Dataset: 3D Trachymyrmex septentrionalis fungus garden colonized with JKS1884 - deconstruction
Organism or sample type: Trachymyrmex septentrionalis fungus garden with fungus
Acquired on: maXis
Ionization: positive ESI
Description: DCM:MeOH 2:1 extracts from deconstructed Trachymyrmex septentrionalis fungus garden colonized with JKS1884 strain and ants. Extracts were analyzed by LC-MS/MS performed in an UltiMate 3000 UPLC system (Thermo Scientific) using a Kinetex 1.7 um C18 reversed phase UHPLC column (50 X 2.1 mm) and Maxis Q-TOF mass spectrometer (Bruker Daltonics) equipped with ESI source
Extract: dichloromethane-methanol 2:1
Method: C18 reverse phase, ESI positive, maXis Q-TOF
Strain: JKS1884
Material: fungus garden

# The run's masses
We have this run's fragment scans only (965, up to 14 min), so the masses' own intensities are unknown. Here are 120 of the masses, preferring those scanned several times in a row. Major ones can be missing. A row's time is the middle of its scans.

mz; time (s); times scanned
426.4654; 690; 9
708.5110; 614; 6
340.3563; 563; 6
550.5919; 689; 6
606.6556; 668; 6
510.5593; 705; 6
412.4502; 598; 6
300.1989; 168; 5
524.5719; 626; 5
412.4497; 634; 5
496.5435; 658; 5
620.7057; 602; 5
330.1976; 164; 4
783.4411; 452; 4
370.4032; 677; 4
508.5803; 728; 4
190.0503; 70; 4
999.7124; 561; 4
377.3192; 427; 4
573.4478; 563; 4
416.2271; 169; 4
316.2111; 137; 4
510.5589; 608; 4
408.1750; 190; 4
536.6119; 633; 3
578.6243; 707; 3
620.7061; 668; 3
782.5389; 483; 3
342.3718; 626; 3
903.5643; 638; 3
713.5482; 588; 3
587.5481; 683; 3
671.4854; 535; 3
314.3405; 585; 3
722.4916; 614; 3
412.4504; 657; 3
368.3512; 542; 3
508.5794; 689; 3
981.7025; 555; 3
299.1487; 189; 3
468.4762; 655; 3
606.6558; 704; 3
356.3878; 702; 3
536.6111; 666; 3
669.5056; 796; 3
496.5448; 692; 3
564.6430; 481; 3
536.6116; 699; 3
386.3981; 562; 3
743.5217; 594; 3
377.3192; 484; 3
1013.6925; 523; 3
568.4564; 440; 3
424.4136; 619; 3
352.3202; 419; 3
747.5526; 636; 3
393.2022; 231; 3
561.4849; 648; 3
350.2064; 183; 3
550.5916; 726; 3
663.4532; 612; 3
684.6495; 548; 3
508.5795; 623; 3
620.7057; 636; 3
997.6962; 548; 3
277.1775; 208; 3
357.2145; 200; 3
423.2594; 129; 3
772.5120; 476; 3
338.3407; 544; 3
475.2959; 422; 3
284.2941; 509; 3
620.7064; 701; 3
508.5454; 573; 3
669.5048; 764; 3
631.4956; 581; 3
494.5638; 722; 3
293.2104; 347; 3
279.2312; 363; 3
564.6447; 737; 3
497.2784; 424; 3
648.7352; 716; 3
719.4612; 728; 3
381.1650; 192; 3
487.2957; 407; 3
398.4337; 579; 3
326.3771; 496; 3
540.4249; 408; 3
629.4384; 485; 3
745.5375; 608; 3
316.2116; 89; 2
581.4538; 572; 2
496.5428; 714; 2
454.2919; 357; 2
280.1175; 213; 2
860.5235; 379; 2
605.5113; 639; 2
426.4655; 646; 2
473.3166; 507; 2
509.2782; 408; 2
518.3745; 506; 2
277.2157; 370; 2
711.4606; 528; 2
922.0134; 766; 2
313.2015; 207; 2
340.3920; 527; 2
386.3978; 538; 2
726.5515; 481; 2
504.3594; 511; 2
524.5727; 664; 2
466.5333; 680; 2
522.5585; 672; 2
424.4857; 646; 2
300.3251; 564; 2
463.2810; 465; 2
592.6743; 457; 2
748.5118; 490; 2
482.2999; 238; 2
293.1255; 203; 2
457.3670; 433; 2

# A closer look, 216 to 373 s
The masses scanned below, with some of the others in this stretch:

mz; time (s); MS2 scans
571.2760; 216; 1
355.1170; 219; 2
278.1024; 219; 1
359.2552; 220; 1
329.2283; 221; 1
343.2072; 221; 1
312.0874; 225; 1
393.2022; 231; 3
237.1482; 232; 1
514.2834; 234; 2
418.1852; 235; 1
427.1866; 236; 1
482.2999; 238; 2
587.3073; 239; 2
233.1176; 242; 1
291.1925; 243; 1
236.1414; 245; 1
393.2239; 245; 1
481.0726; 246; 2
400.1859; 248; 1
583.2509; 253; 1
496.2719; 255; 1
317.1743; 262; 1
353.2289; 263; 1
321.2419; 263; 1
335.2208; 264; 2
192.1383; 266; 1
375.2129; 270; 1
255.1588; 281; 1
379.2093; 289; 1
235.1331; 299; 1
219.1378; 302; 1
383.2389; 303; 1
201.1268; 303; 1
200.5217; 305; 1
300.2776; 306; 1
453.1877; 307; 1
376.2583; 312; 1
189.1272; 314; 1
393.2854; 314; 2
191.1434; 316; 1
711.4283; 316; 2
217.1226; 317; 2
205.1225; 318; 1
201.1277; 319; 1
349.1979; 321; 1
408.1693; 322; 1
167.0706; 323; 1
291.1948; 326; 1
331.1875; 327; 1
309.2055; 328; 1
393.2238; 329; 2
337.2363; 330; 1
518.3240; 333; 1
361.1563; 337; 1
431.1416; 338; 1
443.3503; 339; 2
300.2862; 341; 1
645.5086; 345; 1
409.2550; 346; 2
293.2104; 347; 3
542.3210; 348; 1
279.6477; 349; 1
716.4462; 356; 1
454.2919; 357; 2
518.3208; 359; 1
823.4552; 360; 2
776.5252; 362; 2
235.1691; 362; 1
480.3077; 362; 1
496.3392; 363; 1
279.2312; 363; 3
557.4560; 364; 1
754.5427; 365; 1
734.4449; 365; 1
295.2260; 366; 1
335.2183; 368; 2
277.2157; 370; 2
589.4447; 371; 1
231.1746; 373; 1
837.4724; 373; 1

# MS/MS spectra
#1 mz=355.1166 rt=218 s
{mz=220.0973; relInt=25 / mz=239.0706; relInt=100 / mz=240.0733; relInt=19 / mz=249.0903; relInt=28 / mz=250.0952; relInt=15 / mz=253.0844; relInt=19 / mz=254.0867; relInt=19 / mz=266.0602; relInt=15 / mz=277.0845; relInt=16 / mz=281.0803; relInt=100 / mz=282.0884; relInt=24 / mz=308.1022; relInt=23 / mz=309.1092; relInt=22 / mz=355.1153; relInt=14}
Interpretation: Likely formula C20H18O6 ([M+H]+, ion C20H19O6+).
Chance of each structure for C20H18O6 [M+H]+:
  0.38 Viridiol, COC1C(O)c2coc3c2C(C)(c2ccc4c(c2C3=O)CCC4=O)C1O
  0.06 B-norviridiol lactone, COC1C(O)c2coc(=O)c3c2C(C)(c2ccc4c(c2-3)CCC4=O)C1O
  0.56 not listed
Fragment ions:
  239.0706 C15H11O3+
  249.0903 C17H13O2+
  281.0803 C17H13O4+ (loss of C3H6O2)
  282.0884 C17H14O4+•
  355.1153 C20H19O6+ precursor

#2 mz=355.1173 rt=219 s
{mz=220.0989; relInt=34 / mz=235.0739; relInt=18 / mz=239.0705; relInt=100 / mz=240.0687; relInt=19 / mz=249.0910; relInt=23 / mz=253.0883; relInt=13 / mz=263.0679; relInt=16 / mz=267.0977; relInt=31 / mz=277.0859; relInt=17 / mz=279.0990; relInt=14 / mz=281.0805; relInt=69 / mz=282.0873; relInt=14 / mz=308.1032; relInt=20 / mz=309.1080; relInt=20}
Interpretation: Likely formula C20H18O6 ([M+H]+, ion C20H19O6+).
Chance of each structure for C20H18O6 [M+H]+:
  0.38 Viridiol, COC1C(O)c2coc3c2C(C)(c2ccc4c(c2C3=O)CCC4=O)C1O
  0.06 B-norviridiol lactone, COC1C(O)c2coc(=O)c3c2C(C)(c2ccc4c(c2-3)CCC4=O)C1O
  0.56 not listed
Fragment ions:
  239.0705 C15H11O3+
  249.0910 C17H13O2+
  277.0859 C18H13O3+ (loss of C2H6O3)
  281.0805 C17H13O4+ (loss of C3H6O2)
  308.1032 C19H16O4+•

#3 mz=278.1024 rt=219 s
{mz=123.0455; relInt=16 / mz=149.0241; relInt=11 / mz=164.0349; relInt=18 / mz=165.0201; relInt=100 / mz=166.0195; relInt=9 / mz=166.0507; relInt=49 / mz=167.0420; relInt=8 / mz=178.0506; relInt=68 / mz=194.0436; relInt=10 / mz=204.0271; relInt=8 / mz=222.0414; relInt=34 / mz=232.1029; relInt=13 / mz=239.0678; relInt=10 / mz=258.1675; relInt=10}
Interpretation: Tentative composition C14H16NO5+.
Fragment ions:
  149.0241 C8H5O3+
  164.0349 C8H6NO3+
  166.0507 C8H8NO3+
  178.0506 C9H8NO3+
  222.0414 C10H8NO5+ (loss of C4H8)

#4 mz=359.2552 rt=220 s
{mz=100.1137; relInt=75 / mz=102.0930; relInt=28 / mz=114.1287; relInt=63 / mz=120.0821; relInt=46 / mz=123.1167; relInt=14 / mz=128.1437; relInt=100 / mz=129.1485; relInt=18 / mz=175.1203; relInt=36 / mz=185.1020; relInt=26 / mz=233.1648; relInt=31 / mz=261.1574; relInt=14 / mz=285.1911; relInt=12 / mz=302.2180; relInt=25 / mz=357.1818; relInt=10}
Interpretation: Fragments with one fitting formula: 128.1437 C8H18N+, 123.1167 C9H15+, 114.1287 C7H16N+. No formula scored well. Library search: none.

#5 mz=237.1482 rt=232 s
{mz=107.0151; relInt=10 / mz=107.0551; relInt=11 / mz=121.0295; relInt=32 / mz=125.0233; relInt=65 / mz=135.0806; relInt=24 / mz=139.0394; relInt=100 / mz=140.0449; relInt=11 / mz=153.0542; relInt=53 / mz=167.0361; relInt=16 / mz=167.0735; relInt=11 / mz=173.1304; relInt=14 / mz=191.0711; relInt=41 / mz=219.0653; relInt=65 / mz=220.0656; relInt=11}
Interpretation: Likely formula C14H20O3 ([M+H]+, ion C14H21O3+).
Chance of each structure for C14H20O3 [M+H]+:
  0.19 3-[(E)-dec-1-enyl]furan-2,5-dione, CCCCCCCCC=CC1=CC(=O)OC1=O
  0.04 3-(8-methylnon-1-enyl)furan-2,5-dione, CC(C)CCCCCC=CC1=CC(=O)OC1=O
  0.77 not listed
Fragment ions:
  121.0295 C7H5O2+
  125.0233 C6H5O3+
  135.0806 C9H11O+
  139.0394 C7H7O3+ (loss of C7H14)
  153.0542 C8H9O3+ (loss of C6H12)

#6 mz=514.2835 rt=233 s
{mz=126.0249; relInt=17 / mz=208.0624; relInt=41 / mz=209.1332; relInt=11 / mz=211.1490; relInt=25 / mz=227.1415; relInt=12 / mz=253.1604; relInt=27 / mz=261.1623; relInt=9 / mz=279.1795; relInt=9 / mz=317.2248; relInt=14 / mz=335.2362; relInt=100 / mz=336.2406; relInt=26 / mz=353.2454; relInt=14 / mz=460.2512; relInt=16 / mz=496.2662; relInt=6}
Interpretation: Ion formula C26H44NO7S+; adduct and structure open. Likely class: Steroids and steroid derivatives.
Fragment ions:
  209.1332 C16H17+
  211.1490 C16H19+
  253.1604 C18H21O+
  335.2362 C24H31O+
  460.2512 C26H38NO4S+ (loss of 3 H2O)

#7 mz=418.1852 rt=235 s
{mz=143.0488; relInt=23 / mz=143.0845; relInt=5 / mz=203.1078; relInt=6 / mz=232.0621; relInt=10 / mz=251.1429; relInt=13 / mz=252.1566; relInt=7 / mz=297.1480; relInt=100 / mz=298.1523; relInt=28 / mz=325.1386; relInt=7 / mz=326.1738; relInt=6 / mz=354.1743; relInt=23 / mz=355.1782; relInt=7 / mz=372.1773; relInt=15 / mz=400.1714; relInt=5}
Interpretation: Ion formula C22H28NO7+; adduct and structure open.
Fragment ions:
  143.0488 C10H7O+
  203.1078 C13H15O2+
  232.0621 C12H10NO4+
  251.1429 C18H19O+
  297.1480 C19H21O3+

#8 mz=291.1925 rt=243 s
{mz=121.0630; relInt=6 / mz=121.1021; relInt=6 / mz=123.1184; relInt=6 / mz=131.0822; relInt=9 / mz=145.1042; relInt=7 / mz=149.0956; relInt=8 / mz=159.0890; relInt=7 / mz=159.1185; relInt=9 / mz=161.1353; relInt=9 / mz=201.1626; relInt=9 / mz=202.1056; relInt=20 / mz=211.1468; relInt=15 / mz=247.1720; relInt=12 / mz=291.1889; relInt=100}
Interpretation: Fragments with one fitting formula: 121.1021 C9H13+. No formula scored well. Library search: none.

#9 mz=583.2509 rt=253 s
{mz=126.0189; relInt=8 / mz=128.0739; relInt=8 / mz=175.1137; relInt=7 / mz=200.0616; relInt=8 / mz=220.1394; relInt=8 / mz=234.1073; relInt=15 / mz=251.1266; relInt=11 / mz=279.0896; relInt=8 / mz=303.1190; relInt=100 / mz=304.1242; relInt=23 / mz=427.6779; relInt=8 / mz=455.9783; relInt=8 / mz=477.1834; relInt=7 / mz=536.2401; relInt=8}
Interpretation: Tentative composition C30H40NaO10+.
Fragment ions:
  251.1266 C12H20NaO4+
  303.1190 C24H15+

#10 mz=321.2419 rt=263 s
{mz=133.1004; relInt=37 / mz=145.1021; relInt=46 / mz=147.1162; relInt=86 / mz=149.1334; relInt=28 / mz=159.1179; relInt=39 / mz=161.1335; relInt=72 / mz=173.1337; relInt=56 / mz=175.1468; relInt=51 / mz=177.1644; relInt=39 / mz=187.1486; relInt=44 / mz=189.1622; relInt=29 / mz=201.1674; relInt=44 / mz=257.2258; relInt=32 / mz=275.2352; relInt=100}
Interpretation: Likely formula C20H32O3 ([M+H]+, ion C20H33O3+).
Fragment ions:
  145.1021 C11H13+
  147.1162 C11H15+
  149.1334 C11H17+
  159.1179 C12H15+
  161.1335 C12H17+
  173.1337 C13H17+
  177.1644 C13H21+
  187.1486 C14H19+
  257.2258 C19H29+ (loss of CH2O2 + H2O)

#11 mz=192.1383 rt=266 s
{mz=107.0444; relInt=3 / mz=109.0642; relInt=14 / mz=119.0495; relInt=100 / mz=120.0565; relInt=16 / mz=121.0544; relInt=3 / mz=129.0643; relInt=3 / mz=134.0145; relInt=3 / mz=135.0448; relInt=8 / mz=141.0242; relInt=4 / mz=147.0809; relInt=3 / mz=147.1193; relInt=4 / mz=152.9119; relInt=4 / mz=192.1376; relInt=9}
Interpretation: Ion formula C12H18NO+; adduct and structure open. Likely class: Benzene and substituted derivatives.
Fragment ions:
  109.0642 C7H9O+ (loss of C5H9N)
  119.0495 C8H7O+ (loss of C4H11N)
  120.0565 C8H8O+•
  192.1376 C12H18NO+ precursor

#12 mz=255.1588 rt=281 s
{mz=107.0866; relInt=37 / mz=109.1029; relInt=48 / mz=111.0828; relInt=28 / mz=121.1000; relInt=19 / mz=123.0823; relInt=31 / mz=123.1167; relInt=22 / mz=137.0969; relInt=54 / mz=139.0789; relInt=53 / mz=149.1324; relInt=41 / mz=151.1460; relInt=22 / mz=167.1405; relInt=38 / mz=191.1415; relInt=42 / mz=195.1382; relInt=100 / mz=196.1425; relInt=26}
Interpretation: Ion formula C14H23O4+; adduct and structure open. This scan alone may not settle the call.

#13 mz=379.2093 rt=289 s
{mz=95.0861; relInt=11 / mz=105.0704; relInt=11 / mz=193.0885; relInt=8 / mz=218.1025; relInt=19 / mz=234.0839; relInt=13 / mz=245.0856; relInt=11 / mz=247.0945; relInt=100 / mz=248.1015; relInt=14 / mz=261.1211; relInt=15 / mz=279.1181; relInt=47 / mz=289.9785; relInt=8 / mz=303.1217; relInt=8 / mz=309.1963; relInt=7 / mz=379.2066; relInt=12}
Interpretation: Fragments with one fitting formula: 105.0704 C8H9+, 95.0861 C7H11+. No formula scored well. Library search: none.

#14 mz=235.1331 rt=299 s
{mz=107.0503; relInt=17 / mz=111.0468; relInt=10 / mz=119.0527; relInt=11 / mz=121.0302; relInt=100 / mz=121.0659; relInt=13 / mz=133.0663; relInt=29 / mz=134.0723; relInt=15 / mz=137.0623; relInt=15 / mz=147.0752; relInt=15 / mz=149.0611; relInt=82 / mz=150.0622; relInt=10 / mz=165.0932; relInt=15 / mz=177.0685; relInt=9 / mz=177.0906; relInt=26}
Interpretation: Ion formula C14H19O3+; adduct and structure open. This scan alone may not settle the call. Much of the strong signal is not assigned to this ion.

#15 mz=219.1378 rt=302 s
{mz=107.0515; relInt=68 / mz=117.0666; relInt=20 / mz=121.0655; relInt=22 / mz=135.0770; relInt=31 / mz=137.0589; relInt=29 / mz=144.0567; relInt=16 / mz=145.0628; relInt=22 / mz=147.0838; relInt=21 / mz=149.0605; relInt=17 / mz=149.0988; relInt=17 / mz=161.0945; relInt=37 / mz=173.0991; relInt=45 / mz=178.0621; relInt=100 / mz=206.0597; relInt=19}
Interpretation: Ion formula C14H19O2+; adduct and structure open. Much of the strong signal is not assigned to this ion.

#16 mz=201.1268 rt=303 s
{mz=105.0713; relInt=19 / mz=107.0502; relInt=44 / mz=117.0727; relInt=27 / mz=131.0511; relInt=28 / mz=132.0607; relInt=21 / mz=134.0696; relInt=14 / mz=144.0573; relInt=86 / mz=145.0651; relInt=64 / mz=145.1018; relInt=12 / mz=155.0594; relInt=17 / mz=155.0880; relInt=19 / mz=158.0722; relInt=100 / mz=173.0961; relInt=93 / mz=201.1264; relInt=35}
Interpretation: Ion formula C14H17O+; adduct and structure open.
Fragment ions:
  107.0502 C7H7O+ (loss of C7H10)
  144.0573 C10H8O+•
  145.0651 C10H9O+ (loss of C4H8)
  145.1018 C11H13+ (loss of C3H4O)
  158.0722 C11H10O+•
  173.0961 C12H13O+ (loss of C2H4)
  201.1264 C14H17O+ precursor

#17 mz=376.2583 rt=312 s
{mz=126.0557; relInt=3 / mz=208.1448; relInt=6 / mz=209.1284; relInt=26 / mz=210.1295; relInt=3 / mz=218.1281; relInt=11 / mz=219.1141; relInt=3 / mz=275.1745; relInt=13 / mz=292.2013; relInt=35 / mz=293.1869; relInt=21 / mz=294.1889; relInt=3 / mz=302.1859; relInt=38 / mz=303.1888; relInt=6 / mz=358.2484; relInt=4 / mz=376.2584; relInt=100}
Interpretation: Ion formula C21H34N3O3+; adduct and structure open. Likely class: Benzene and substituted derivatives.
Fragment ions:
  126.0557 C6H8NO2+
  208.1448 C11H18N3O+
  209.1284 C11H17N2O2+
  218.1281 C12H16N3O+
  219.1141 C12H15N2O2+
  275.1745 C16H23N2O2+
  292.2013 C16H26N3O2+ (loss of C5H8O)
  293.1869 C16H25N2O3+ (loss of C5H9N)
  302.1859 C17H24N3O2+ (loss of C4H10O)
  358.2484 C21H32N3O2+ (loss of H2O)
  376.2584 C21H34N3O3+ precursor

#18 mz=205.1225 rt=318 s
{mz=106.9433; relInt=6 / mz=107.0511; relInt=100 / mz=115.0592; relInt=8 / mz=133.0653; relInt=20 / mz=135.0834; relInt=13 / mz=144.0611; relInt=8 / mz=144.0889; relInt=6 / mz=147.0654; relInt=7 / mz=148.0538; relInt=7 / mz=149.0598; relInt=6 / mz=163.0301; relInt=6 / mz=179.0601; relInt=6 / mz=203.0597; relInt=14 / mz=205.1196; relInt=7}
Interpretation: Tentative composition C13H17O2+. This scan alone may not settle the call. Much of the strong signal is not assigned to this ion.

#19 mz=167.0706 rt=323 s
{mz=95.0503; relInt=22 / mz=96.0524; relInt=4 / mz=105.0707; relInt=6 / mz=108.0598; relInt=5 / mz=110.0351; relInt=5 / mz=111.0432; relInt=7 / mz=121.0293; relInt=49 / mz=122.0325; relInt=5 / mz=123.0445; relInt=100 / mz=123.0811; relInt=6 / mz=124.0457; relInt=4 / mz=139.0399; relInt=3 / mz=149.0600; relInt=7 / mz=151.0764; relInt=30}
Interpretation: Tentative composition C9H11O3+.
Fragment ions:
  95.0503 C6H7O+ (loss of C3H4O2)
  105.0707 C8H9+ (loss of CH2O3)
  121.0293 C7H5O2+ (loss of C2H6O)
  123.0445 C7H7O2+ (loss of C2H4O)
  123.0811 C8H11O+ (loss of CO2)
  149.0600 C9H9O2+ (loss of H2O)

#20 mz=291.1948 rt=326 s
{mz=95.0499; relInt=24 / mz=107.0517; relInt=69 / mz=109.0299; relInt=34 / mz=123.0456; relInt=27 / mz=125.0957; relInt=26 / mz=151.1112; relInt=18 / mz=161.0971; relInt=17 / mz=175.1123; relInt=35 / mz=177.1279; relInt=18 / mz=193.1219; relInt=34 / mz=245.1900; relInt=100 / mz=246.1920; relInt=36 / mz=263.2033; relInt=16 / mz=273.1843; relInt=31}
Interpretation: Ion formula C18H27O3+; adduct and structure open.
Fragment ions:
  95.0499 C6H7O+
  125.0957 C8H13O+
  151.1112 C10H15O+
  161.0971 C11H13O+
  175.1123 C12H15O+
  177.1279 C12H17O+
  193.1219 C12H17O2+ (loss of C6H10O)
  245.1900 C17H25O+ (loss of CH2O2)
  273.1843 C18H25O2+ (loss of H2O)

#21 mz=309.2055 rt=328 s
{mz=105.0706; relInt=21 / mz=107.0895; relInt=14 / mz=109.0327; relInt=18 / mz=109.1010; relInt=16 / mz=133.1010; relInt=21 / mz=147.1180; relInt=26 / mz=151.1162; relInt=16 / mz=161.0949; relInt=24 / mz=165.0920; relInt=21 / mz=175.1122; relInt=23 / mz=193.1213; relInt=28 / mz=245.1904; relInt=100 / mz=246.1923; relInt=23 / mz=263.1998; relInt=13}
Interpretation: Ion formula C18H29O4+; adduct and structure open.
Chance of each structure for C18H28O4 [M+H]+:
  0.31 CC(C)CC1C(=O)OC2OC3(C)CCC4C(C)CCC1C24O3
  0.24 CCCCC1C(=O)OC2OC3(C)CCC4C(C)CCC1C24O3
  0.03 CC1CCC2C(=O)CC3C(C)(C(=O)O)CCCC3(C)C2(O)C1
  0.42 not listed
Fragment ions:
  105.0706 C8H9+
  109.1010 C8H13+
  133.1010 C10H13+
  147.1180 C11H15+
  165.0920 C10H13O2+
  175.1122 C12H15O+
  245.1904 C17H25O+ (loss of CH2O2 + H2O)
  263.1998 C17H27O2+ (loss of CH2O2)

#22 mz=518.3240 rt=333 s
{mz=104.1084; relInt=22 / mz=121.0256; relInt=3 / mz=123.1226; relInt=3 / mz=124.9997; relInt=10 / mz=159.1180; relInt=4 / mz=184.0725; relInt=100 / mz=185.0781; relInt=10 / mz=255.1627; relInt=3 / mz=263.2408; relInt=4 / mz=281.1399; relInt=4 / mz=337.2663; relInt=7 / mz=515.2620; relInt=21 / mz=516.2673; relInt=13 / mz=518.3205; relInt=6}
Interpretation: Level 3: LPC 18:3 | C26H48NO7P | [M+H]+.
Fragment ions:
  124.9997 C2H6O4P+
  518.3205 C26H49NO7P+ precursor

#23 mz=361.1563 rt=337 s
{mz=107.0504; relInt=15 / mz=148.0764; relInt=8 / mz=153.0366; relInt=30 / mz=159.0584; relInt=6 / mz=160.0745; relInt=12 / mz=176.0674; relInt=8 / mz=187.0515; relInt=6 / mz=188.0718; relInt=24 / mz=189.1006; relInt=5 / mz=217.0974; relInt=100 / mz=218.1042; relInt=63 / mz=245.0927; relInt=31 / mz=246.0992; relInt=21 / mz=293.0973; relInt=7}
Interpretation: C19H24N2O3S, [M+H]+: Fusaperazine E or an isomer (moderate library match). CSC1C(=O)N(C)C(=Cc2ccc(OCC=C(C)C)cc2)C(=O)N1C. Compound class: Organic acids and derivatives > Carboxylic acids and derivatives.
Fragment ions:
  107.0504 C7H7O+
  148.0764 C9H10NO+
  153.0366 C8H9OS+
  159.0584 C6H11N2OS+
  187.0515 C10H7N2O2+
  188.0718 C11H10NO2+
  217.0974 C12H13N2O2+
  218.1042 C12H14N2O2+•
  245.0927 C13H13N2O3+
  246.0992 C13H14N2O3+•

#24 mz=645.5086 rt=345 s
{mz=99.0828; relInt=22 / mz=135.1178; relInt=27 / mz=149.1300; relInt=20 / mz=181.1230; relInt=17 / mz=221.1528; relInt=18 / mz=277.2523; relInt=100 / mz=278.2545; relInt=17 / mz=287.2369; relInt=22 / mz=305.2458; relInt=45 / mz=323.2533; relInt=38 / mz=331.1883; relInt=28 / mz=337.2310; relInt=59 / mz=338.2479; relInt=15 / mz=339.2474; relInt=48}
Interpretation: Ion formula C40H69O6+; adduct and structure open. This scan alone may not settle the call.

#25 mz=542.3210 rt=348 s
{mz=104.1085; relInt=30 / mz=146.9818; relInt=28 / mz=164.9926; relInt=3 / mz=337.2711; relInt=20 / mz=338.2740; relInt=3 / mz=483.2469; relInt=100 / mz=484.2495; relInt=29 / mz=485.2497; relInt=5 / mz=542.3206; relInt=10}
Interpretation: Likely formula C26H50NO7P ([M+Na]+, ion C26H50NNaO7P+). Likely class: Glycerophospholipids.
Fragment ions:
  146.9818 C2H5NaO4P+
  337.2711 C19H38NaO3+
  483.2469 C23H41NaO7P+ (loss of C3H9N)
  542.3206 C26H50NNaO7P+ precursor

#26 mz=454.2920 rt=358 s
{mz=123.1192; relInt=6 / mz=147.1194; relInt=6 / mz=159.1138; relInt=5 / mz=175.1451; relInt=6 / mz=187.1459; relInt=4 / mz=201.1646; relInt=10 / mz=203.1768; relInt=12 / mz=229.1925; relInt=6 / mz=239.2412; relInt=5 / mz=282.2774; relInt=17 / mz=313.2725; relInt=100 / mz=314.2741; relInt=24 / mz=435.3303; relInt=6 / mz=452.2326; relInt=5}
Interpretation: Fragments are those of a lysophosphatidylethanolamine. Mass fits LPE 16:0, C21H44NO7P, as [M+H]+. The spectrum gives chain length, not branching or attachment site.
Fragment ions:
  201.1646 C15H21+

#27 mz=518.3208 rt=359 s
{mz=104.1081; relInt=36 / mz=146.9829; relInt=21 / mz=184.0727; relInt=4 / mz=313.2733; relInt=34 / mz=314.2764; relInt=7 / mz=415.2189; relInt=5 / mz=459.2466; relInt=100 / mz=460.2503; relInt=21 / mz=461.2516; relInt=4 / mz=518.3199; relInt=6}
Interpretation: Level 3: C24H50NO7P | [M+Na]+ | LPC 16:0 or isomer. Compound class: lysophosphatidylcholine.
Fragment ions:
  104.1081 C5H14NO+
  146.9829 C2H5NaO4P+
  313.2733 C19H37O3+
  459.2466 C21H41NaO7P+ (loss of C3H9N)
  518.3199 C24H50NNaO7P+ precursor

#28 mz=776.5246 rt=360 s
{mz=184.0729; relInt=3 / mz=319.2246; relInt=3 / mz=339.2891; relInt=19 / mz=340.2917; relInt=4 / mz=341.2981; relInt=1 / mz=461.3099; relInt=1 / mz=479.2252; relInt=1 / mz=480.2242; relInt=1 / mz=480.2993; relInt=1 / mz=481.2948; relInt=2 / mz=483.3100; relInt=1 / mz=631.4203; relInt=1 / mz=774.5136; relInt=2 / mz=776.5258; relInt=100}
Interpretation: Tentatively Hypocrin NPDG C, CCCCCCCC(=O)NC(C)(C)C(=O)NCC(=O)NC(CC(C)C)C(=O)NC(C)(C)C(=O)NCC(=O)NC(C(=O)NC(CO)CC(C)C)C(C)CC or a related isomer (C38H71N7O8, [M+Na]+). This ion alone may not settle the call.
Fragment ions:
  479.2252 C19H32N6NaO7+
  776.5258 C38H71N7NaO8+ precursor

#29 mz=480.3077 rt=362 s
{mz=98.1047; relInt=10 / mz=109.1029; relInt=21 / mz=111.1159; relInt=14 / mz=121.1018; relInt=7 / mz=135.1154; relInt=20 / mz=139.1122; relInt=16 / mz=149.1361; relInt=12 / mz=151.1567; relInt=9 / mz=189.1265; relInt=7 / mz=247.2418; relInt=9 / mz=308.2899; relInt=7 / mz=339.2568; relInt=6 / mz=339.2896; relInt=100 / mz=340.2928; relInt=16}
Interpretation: Fragments are those of a lysophosphatidylethanolamine. Mass fits LPE 18:1, C23H46NO7P, as [M+H]+.
Fragment ions:
  121.1018 C9H13+
  139.1122 C9H15O+
  247.2418 C18H31+
  339.2896 C21H39O3+

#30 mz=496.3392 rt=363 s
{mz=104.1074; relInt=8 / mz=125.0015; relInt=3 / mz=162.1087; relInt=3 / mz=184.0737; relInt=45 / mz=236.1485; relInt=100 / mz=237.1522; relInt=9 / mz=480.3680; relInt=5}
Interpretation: Appears at about the same time as scan 27, and the two masses fit one molecule, C24H50NO7P, as [M+Na]+ there and [M+H]+ here. lysophosphatidylcholine; LPC 16:0; C24H50NO7P; [M+H]+. Branching and the place of the chain on the backbone are not determined.
Fragment ions:
  104.1074 C5H14NO+
  184.0737 C5H15NO4P+

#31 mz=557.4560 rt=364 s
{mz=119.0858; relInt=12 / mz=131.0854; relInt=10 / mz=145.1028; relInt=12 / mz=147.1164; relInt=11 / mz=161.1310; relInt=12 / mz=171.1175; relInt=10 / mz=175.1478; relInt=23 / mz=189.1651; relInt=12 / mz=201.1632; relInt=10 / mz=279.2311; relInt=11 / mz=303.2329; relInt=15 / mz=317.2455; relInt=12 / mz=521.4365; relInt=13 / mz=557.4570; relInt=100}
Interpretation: Ion formula C36H61O4+; adduct and structure open.
Fragment ions:
  119.0858 C9H11+
  131.0854 C10H11+
  147.1164 C11H15+
  171.1175 C13H15+
  175.1478 C13H19+
  189.1651 C14H21+
  201.1632 C15H21+
  279.2311 C18H31O2+
  303.2329 C20H31O2+
  521.4365 C36H57O2+ (loss of 2 H2O)
  557.4570 C36H61O4+ precursor

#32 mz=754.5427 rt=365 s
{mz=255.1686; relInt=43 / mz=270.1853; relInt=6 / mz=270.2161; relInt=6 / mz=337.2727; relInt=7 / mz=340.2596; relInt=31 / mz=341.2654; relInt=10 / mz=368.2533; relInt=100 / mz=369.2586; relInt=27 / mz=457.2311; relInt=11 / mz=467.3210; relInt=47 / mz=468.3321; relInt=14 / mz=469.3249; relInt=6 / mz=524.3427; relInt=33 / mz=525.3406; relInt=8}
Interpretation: Comes out with scan 28, and the two masses fit one molecule, C38H71N7O8, as [M+Na]+ there and [M+H]+ here. Tentatively Hypocrin NPDG C, CCCCCCCC(=O)NC(C)(C)C(=O)NCC(=O)NC(CC(C)C)C(=O)NC(C)(C)C(=O)NCC(=O)NC(C(=O)NC(CO)CC(C)C)C(C)CC or a related isomer (C38H71N7O8, [M+H]+). Likely class: Polypeptides.
Fragment ions:
  255.1686 C11H21N5O2+•
  270.1853 C18H24NO+
  340.2596 C18H34N3O3+
  457.2311 C20H33N4O8+
  467.3210 C19H43N6O7+

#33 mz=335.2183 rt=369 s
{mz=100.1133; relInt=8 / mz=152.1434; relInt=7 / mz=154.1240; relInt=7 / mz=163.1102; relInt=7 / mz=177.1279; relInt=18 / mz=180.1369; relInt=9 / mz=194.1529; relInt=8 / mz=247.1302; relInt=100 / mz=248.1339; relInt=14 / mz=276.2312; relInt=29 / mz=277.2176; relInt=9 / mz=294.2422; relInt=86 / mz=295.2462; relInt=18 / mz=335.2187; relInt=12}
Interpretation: A weak lead: FA 18:2;O2, C18H32O4, [M+Na]+.

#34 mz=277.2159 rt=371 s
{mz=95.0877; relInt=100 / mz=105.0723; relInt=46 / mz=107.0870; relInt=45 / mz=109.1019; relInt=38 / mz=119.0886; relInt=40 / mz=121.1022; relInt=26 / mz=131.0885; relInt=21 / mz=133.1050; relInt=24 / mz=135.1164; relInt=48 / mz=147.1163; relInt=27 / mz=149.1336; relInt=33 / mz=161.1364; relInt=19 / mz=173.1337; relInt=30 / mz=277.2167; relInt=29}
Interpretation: Comes out with scan 33, and together they fit one molecule, C18H32O4, as [M+Na]+ there and [M+H-2H2O]+ here. So this ion is probably C18H29O2+.

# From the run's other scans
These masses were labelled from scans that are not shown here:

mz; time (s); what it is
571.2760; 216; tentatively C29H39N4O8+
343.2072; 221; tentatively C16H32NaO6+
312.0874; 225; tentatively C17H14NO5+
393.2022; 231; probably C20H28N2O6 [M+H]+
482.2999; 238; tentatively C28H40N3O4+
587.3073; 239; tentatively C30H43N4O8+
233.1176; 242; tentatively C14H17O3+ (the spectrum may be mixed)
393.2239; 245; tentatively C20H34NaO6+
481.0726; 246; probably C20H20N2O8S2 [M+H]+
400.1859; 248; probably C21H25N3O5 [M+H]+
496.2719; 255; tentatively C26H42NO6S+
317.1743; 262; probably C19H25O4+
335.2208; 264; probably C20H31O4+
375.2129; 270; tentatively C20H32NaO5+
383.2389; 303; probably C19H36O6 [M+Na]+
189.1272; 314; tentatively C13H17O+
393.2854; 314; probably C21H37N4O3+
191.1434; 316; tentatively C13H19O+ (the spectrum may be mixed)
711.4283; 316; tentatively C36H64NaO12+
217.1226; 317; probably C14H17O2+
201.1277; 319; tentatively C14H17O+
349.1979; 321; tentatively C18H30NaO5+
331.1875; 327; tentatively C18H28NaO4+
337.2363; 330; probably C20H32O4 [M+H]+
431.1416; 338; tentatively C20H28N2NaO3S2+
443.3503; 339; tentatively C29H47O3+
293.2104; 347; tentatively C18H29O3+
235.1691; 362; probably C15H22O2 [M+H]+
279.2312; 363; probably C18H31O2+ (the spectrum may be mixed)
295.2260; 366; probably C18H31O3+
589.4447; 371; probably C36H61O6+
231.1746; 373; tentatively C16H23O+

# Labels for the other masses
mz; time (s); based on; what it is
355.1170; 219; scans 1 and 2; probably C20H18O6 [M+H]+
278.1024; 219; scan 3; tentatively C14H16NO5+
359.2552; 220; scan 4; unknown
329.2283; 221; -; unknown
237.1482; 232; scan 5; probably C14H20O3 [M+H]+
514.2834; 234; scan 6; C26H44NO7S+
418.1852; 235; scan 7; C22H28NO7+
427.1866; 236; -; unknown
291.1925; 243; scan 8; unknown
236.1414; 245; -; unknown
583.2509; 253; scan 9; tentatively C30H40NaO10+
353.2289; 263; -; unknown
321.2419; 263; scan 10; probably C20H32O3 [M+H]+
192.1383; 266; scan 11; C12H18NO+
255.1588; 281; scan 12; probably C14H23O4+
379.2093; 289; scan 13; unknown
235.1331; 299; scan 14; probably C14H19O3+ (the spectrum may be mixed)
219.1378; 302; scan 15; probably C14H19O2+ (the spectrum may be mixed)
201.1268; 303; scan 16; C14H17O+
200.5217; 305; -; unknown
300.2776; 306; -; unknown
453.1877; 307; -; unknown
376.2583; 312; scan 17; C21H34N3O3+
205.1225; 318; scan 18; tentatively C13H17O2+ (the spectrum may be mixed)
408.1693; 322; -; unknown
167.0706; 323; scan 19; tentatively C9H11O3+
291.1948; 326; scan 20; C18H27O3+
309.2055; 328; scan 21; C18H29O4+
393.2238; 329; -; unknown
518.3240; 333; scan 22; LPC 18:3, C26H48NO7P [M+H]+
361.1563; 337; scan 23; tentatively Fusaperazine E or an isomer, C19H24N2O3S [M+H]+
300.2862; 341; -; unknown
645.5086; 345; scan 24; probably C40H69O6+
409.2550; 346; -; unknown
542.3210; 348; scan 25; probably C26H50NO7P [M+Na]+
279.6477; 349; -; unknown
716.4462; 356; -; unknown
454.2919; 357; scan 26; LPE 16:0, C21H44NO7P [M+H]+
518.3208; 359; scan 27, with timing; probably [M+Na]+ of the molecule that gives 496.3392 (LPC 16:0)
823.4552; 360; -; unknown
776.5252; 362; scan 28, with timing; probably [M+Na]+ of the molecule that gives 754.5427 (tentatively Hypocrin NPDG C or an isomer)
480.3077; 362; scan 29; LPE 18:1, C23H46NO7P [M+H]+
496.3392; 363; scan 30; LPC 16:0, C24H50NO7P [M+H]+
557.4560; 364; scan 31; C36H61O4+
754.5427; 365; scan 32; tentatively Hypocrin NPDG C or an isomer, C38H71N7O8 [M+H]+
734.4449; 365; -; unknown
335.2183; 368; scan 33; tentatively FA 18:2;O2, C18H32O4 [M+Na]+
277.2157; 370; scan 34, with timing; probably [M+H-2H2O]+ of the molecule that gives 335.2183 (tentatively FA 18:2;O2)
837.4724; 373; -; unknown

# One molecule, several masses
- At 363 s, 2 masses probably come from one molecule, LPC 16:0 (C24H50NO7P): 496.3392 [M+H]+ and 518.3208 [M+Na]+.
- At 365 s, 2 masses probably come from one molecule, tentatively Hypocrin NPDG C or an isomer (C38H71N7O8): 754.5427 [M+H]+ and 776.5252 [M+Na]+.
- At 368 s, 2 masses probably come from one molecule, tentatively FA 18:2;O2 (C18H32O4): 335.2183 [M+Na]+ and 277.2157 [M+H-2H2O]+.